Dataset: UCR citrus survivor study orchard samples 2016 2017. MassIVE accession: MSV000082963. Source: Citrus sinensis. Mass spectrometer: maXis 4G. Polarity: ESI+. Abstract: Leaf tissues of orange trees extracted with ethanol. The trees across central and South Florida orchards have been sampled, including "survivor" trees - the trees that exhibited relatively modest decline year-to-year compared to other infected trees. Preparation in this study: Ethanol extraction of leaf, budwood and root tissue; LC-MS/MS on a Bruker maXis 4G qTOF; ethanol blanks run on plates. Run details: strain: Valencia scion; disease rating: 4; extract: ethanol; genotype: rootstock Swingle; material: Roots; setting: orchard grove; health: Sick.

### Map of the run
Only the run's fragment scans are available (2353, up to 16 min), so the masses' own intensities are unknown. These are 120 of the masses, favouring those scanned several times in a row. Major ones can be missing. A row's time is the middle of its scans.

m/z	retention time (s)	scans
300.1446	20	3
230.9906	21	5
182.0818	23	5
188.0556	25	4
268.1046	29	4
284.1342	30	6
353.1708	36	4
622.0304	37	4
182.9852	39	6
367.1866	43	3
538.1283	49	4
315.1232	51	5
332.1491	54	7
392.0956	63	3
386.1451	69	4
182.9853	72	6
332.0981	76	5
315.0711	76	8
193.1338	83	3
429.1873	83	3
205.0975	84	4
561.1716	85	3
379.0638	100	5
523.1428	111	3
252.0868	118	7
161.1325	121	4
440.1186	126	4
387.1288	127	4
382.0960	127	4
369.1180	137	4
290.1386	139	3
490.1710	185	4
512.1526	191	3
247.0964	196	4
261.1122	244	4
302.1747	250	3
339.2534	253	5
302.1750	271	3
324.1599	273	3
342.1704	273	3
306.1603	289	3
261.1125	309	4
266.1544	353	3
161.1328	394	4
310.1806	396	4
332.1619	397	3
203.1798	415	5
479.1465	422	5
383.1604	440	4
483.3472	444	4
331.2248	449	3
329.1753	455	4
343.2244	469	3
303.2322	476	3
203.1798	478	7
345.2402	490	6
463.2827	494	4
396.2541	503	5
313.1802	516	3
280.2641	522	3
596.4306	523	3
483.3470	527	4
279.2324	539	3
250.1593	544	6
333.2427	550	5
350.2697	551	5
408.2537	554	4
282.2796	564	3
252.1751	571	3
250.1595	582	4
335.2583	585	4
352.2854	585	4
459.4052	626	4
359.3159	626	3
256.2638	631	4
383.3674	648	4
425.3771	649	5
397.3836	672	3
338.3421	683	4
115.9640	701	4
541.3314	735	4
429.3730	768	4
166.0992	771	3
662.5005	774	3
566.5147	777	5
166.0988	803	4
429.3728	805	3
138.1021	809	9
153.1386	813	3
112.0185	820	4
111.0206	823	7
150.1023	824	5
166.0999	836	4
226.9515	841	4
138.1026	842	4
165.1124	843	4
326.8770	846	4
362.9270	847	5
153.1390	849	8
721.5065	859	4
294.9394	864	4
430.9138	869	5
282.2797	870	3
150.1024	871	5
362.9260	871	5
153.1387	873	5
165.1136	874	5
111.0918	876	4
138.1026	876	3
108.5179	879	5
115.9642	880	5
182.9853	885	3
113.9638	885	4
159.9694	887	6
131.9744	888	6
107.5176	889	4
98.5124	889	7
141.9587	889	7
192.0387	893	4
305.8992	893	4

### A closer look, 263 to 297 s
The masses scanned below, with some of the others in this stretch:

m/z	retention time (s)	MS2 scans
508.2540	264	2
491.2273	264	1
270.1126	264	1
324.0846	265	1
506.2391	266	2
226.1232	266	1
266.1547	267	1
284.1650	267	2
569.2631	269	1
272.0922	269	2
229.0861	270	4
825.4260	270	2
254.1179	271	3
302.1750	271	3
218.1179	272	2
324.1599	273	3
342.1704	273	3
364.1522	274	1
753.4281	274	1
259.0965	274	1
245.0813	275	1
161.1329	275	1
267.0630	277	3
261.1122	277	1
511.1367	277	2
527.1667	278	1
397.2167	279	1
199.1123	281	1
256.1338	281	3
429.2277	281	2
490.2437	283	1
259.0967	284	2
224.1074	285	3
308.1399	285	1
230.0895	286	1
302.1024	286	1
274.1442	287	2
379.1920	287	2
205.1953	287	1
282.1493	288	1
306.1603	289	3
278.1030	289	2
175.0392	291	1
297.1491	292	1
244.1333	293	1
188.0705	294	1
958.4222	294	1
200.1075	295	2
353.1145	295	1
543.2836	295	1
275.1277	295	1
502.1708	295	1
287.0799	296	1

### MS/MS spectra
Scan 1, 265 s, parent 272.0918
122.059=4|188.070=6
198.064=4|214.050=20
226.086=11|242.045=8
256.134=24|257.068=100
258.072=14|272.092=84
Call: C15H14NO4+; most likely C15H13NO4 as [M+H]+. No structure assigned.
Annotated peaks: 272.092 C15H14NO4+ (precursor); 257.068 C14H11NO4+•; 242.045 C13H8NO4+ (C2H6 lost); 226.086 C14H12NO2+ (CH2O2 lost); 214.050 C12H8NO3+ (C3H6O lost)

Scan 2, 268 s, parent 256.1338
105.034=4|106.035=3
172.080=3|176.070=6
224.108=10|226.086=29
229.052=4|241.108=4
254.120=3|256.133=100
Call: Ion formula C16H18NO2+; adduct and structure open. This scan alone may not settle the call.

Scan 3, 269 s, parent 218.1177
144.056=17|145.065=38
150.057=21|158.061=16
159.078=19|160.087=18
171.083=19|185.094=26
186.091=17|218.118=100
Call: Ion formula C13H16NO2+; adduct and structure open.

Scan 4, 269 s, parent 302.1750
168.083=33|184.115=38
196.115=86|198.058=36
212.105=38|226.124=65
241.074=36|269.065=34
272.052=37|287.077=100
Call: Ion formula C18H24NO3+; adduct and structure open. This scan alone may not settle the call. Much of the strong signal is not assigned to this ion.

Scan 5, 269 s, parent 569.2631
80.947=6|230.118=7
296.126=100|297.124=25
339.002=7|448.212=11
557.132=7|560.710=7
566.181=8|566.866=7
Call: Ion formula probably C32H38N2NaO6+. This ion alone may not settle the call.
Annotated peaks: 448.212 C27H30NO5+; 297.124 C17H17N2O3+; 296.126 C16H19NNaO3+; 230.118 C14H16NO2+

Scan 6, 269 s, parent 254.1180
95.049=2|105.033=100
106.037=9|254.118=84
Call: Ion formula C16H16NO2+; adduct and structure open.
Annotated peaks: 254.118 C16H16NO2+ (precursor); 105.033 C7H5O+

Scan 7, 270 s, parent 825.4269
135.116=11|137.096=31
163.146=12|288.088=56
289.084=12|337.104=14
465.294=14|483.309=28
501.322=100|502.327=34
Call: Ion formula probably C42H65O16+.

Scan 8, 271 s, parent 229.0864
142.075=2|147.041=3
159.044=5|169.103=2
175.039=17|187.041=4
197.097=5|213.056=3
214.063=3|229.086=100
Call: Ion formula C14H13O3+; adduct and structure open.
Chance of each structure: 0.25 Marmesin, CC(C)(O)C1Cc2cc3ccc(=O)oc3cc2O1 as [M+H-H2O]+; 0.10 2-prop-1-en-2-yl-2,3-dihydrofuro[2,3-g]chromen-6-one, C=C(C)C1Cc2cc3oc(=O)ccc3cc2O1 as [M+H]+; 0.09 CC1(C)Oc2ccc3ccc(=O)oc3c2CC1O as [M+H-H2O]+; 0.56 not listed
Annotated peaks: 229.086 C14H13O3+ (precursor); 214.063 C13H10O3+•; 175.039 C10H7O3+ (C4H6 lost); 159.044 C10H7O2+ (C4H6O lost)

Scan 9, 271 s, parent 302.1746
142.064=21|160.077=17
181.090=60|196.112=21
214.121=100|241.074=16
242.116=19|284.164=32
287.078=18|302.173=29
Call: Ion formula probably C18H24NO3+. This scan alone may not settle the call.

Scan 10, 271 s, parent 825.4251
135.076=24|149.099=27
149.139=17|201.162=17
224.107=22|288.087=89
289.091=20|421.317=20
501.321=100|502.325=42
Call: Ion formula probably C42H65O16+. This scan alone may not settle the call.

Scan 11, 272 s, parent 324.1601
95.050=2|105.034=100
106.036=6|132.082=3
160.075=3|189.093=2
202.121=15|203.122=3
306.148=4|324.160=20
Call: Ion formula C20H22NO3+; adduct and structure open. This scan alone may not settle the call.
Annotated peaks: 324.160 C20H22NO3+ (precursor); 105.034 C7H5O+

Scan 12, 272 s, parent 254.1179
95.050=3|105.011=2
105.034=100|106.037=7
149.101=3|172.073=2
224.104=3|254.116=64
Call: Tentative formulas, best first: C16H16NO2+, score 0.88. If right, neutral C16H15NO2, [M+H]+.

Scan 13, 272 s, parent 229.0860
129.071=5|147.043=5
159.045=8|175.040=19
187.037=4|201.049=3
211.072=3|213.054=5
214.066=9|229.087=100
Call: Ion formula C14H13O3+; adduct and structure open.

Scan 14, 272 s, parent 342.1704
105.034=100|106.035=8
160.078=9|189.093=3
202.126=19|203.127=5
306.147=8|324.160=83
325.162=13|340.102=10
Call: Ion formula probably C20H24NO4+. This ion alone may not settle the call.
Annotated peaks: 324.160 C20H22NO3+ (H2O lost); 105.034 C7H5O+

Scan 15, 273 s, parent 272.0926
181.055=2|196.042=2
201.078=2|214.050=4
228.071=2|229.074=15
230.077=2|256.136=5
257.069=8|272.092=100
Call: C15H14NO4+; most likely C15H13NO4 as [M+H]+. No structure assigned. This scan alone may not settle the call.
Annotated peaks: 272.092 C15H14NO4+ (precursor); 257.069 C14H11NO4+•; 229.074 C13H11NO3+•; 214.050 C12H8NO3+ (C3H6O lost); 201.078 C12H11NO2+•

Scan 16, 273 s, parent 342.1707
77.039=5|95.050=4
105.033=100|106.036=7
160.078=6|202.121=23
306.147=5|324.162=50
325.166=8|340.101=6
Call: Ion formula probably C20H24NO4+. This ion alone may not settle the call.
Annotated peaks: 105.033 C7H5O+; 77.039 C6H5+

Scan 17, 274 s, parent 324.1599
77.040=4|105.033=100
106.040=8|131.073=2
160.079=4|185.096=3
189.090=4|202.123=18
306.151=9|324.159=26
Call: C20H22NO3+; most likely C20H21NO3 as [M+H]+. No structure assigned. This scan alone may not settle the call.
Annotated peaks: 324.159 C20H22NO3+ (precursor); 202.123 C13H16NO+; 105.033 C7H5O+

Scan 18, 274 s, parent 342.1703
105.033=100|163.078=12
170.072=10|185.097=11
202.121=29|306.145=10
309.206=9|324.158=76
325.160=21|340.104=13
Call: Ion formula C20H24NO4+; adduct and structure open.
Annotated peaks: 185.097 C13H13O+; 170.072 C12H10O+•; 105.033 C7H5O+

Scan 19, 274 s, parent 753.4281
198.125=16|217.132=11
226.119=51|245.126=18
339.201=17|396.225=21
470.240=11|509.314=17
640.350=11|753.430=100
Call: C38H57N8O8+; most likely C38H56N8O8 as [M+H]+. No structure assigned.
Annotated peaks: 753.430 C38H57N8O8+ (precursor); 640.350 C37H46N5O5+; 470.240 C24H32N5O5+; 396.225 C18H30N5O5+; 339.201 C15H31O8+; 245.126 C10H13N8+; 226.119 C10H16N3O3+; 198.125 C9H16N3O2+

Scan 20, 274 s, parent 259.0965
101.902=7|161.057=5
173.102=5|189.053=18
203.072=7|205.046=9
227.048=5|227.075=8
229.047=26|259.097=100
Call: Ion formula probably C15H15O4+.

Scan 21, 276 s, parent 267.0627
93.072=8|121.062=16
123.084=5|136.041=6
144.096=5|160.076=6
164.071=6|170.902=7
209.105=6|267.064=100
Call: Ion formula probably C14H12NaO4+. This ion alone may not settle the call.

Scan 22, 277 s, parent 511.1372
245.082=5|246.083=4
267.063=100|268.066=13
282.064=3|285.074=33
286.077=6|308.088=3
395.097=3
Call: Ion formula probably C28H24NaO8+.
Annotated peaks: 285.074 C14H14NaO5+; 267.063 C14H12NaO4+

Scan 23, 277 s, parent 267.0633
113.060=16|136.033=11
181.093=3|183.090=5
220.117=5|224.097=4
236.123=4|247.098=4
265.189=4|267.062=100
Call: Ion formula probably C14H12NaO4+. This ion alone may not settle the call.

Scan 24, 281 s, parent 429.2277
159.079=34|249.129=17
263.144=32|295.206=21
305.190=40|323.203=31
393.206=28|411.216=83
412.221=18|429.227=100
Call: C25H33O6+; most likely C25H32O6 as [M+H]+. No structure assigned.
Annotated peaks: 429.227 C25H33O6+ (precursor); 411.216 C25H31O5+ (H2O lost); 393.206 C25H29O4+ (2 H2O lost); 305.190 C22H25O+; 295.206 C21H27O+; 263.144 C19H19O+; 249.129 C18H17O+

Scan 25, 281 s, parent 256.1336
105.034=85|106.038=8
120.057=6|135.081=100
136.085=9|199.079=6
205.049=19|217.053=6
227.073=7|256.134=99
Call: Ion formula C16H18NO2+; adduct and structure open.
Annotated peaks: 256.134 C16H18NO2+ (precursor); 135.081 C9H11O+; 105.034 C7H5O+

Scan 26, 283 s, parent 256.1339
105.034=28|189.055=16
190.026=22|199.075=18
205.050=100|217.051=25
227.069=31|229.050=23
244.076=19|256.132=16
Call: Ion formula probably C16H18NO2+. Much of the strong signal is not assigned to this ion.

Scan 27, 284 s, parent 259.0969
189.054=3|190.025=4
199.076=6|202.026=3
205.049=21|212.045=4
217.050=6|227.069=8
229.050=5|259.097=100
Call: C15H15O4+; most likely C15H14O4 as [M+H]+. No structure assigned.
Chance of each structure for C15H14O4 [M+H]+: 0.24 Xanthoxyletin, COc1c2c(cc3oc(=O)ccc13)OC(C)(C)C=C2; 0.07 5-Methoxyseselin, COc1cc2c(c3oc(=O)ccc13)C=CC(C)(C)O2; 0.69 not listed
Annotated peaks: 259.097 C15H15O4+ (precursor); 229.050 C13H9O4+ (C2H6 lost); 217.050 C12H9O4+ (C3H6 lost); 205.049 C11H9O4+ (C4H6 lost); 202.026 C11H6O4+•; 199.076 C13H11O2+ (C2H4O2 lost)

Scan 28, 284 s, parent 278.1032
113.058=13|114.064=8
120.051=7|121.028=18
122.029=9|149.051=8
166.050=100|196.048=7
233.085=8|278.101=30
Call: Ion formula probably C14H16NO5+. This scan alone may not settle the call.
Annotated peaks: 278.101 C14H16NO5+ (precursor); 166.050 C8H8NO3+; 121.028 C7H5O2+

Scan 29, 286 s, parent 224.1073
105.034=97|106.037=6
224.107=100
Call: Ion formula C15H14NO+; adduct and structure open.
Annotated peaks: 224.107 C15H14NO+ (precursor); 105.034 C7H5O+

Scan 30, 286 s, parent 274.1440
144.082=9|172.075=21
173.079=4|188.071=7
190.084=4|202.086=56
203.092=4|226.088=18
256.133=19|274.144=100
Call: Ion formula probably C16H20NO3+. This scan alone may not settle the call.
Chance of each structure for C16H21NO4 [M+H-H2O]+: 0.16 Edulinine, COc1c(CC(O)C(C)(C)O)c(=O)n(C)c2ccccc12; 0.84 not listed
Annotated peaks: 274.144 C16H20NO3+ (precursor); 256.133 C16H18NO2+ (H2O lost); 202.086 C12H12NO2+ (C4H8O lost); 188.071 C11H10NO2+ (C5H10O lost)

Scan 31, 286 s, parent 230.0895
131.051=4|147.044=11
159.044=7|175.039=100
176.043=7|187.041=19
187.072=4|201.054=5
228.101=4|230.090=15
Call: C14H13O3+; most likely C14H12O3 as [M+H]+. No structure assigned. Likely class: Coumarins and derivatives. What was isolated is the M+1 isotope of that ion.

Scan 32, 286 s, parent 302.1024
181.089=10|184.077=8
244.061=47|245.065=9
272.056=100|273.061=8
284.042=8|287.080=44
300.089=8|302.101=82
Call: C16H16NO5+; most likely C16H15NO5 as [M+H]+. No structure assigned.
Chance of each structure for C16H15NO5 [M+H]+: 0.24 Citrusinine I, COc1cc(O)c2c(=O)c3cccc(O)c3n(C)c2c1OC; 0.12 Citpressine I, COc1cc(O)c2c(=O)c3ccc(O)c(OC)c3n(C)c2c1; 0.04 1,5-dihydroxy-2,3-dimethoxy-10-methyl-9-acridone, COc1cc2c(c(O)c1OC)c(=O)c1cccc(O)c1n2C; 0.60 not listed
Annotated peaks: 302.101 C16H16NO5+ (precursor); 272.056 C14H10NO5+ (C2H6 lost); 244.061 C13H10NO4+ (C3H6O lost); 184.077 C12H10NO+

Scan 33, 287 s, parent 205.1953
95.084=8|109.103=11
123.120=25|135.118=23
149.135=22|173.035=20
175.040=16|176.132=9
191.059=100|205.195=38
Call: Ion formula C15H25+; adduct and structure open. This scan alone may not settle the call. Much of the strong signal is not assigned to this ion.

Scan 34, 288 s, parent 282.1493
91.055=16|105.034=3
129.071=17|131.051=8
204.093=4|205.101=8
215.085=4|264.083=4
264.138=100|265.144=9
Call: C18H20NO2+; most likely C18H19NO2 as [M+H]+. No structure assigned.
Annotated peaks: 264.138 C18H18NO+ (H2O lost); 215.085 C17H11+; 205.101 C16H13+ (C2H7NO2 lost); 129.071 C10H9+

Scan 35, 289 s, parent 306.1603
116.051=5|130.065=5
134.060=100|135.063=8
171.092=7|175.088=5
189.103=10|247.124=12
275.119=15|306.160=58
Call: C19H20N3O+; most likely C19H19N3O as [M+H]+. No structure assigned.
Annotated peaks: 306.160 C19H20N3O+ (precursor); 275.119 C18H15N2O+ (CH5N lost); 247.124 C17H15N2+ (C2H5NO lost); 189.103 C11H13N2O+; 175.088 C10H11N2O+; 171.092 C11H11N2+; 134.060 C8H8NO+; 130.065 C9H8N+; 116.051 C8H6N+

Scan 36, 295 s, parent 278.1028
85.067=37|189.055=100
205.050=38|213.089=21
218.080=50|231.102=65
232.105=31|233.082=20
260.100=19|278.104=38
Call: Ion formula C14H16NO5+; adduct and structure open.

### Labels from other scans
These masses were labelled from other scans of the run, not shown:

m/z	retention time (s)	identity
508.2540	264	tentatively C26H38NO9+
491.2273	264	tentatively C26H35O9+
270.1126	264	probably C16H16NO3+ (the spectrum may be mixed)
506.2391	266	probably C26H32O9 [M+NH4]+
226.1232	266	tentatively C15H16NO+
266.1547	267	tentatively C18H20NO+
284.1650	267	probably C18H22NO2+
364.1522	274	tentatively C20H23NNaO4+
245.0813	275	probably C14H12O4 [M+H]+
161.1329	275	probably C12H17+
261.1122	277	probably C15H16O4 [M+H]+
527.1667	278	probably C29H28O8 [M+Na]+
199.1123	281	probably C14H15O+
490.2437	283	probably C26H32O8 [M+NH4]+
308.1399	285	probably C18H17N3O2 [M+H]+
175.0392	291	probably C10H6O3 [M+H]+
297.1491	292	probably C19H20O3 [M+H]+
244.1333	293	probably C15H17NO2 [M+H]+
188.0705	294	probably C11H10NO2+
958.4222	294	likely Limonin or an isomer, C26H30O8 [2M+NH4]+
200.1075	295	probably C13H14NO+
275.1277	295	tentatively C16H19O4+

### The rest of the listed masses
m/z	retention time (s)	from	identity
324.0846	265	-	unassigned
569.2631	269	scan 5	tentatively C32H38N2NaO6+
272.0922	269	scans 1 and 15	probably C15H13NO4 [M+H]+
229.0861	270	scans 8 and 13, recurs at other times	C14H13O3+ (perhaps background, or a peak's tail)
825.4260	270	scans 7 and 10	tentatively C42H65O16+
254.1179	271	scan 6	C16H16NO2+
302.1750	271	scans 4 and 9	probably C18H24NO3+ (the spectrum may be mixed)
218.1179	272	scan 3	probably C13H16NO2+
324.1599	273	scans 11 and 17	probably C20H21NO3 [M+H]+
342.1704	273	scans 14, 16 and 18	tentatively C20H24NO4+
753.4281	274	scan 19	probably C38H56N8O8 [M+H]+
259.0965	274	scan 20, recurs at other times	tentatively C15H15O4+ (perhaps background, or a peak's tail)
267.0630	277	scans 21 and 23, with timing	probably [M+Na]+ of the molecule that gives 245.0813 (C14H12O4)
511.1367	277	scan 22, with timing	probably [2M+Na]+ of the molecule that gives 245.0813 (C14H12O4)
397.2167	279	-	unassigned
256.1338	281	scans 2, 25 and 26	probably C16H18NO2+
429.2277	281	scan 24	probably C25H32O6 [M+H]+
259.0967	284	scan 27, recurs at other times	probably C15H14O4 [M+H]+ (perhaps background, or a peak's tail)
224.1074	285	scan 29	C15H14NO+
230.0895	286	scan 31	perhaps an isotope peak of C14H13O3+
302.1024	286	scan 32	probably C16H15NO5 [M+H]+
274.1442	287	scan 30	tentatively C16H20NO3+
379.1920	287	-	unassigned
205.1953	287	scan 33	probably C15H25+ (the spectrum may be mixed)
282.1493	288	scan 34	probably C18H19NO2 [M+H]+
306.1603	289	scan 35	probably C19H19N3O [M+H]+
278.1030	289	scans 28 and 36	tentatively C14H16NO5+
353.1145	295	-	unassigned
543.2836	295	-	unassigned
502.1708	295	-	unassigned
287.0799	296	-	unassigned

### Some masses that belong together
- At 275 s, 3 masses probably come from one molecule, C14H12O4: 245.0813 [M+H]+, 267.0630 [M+Na]+ and 511.1367 [2M+Na]+.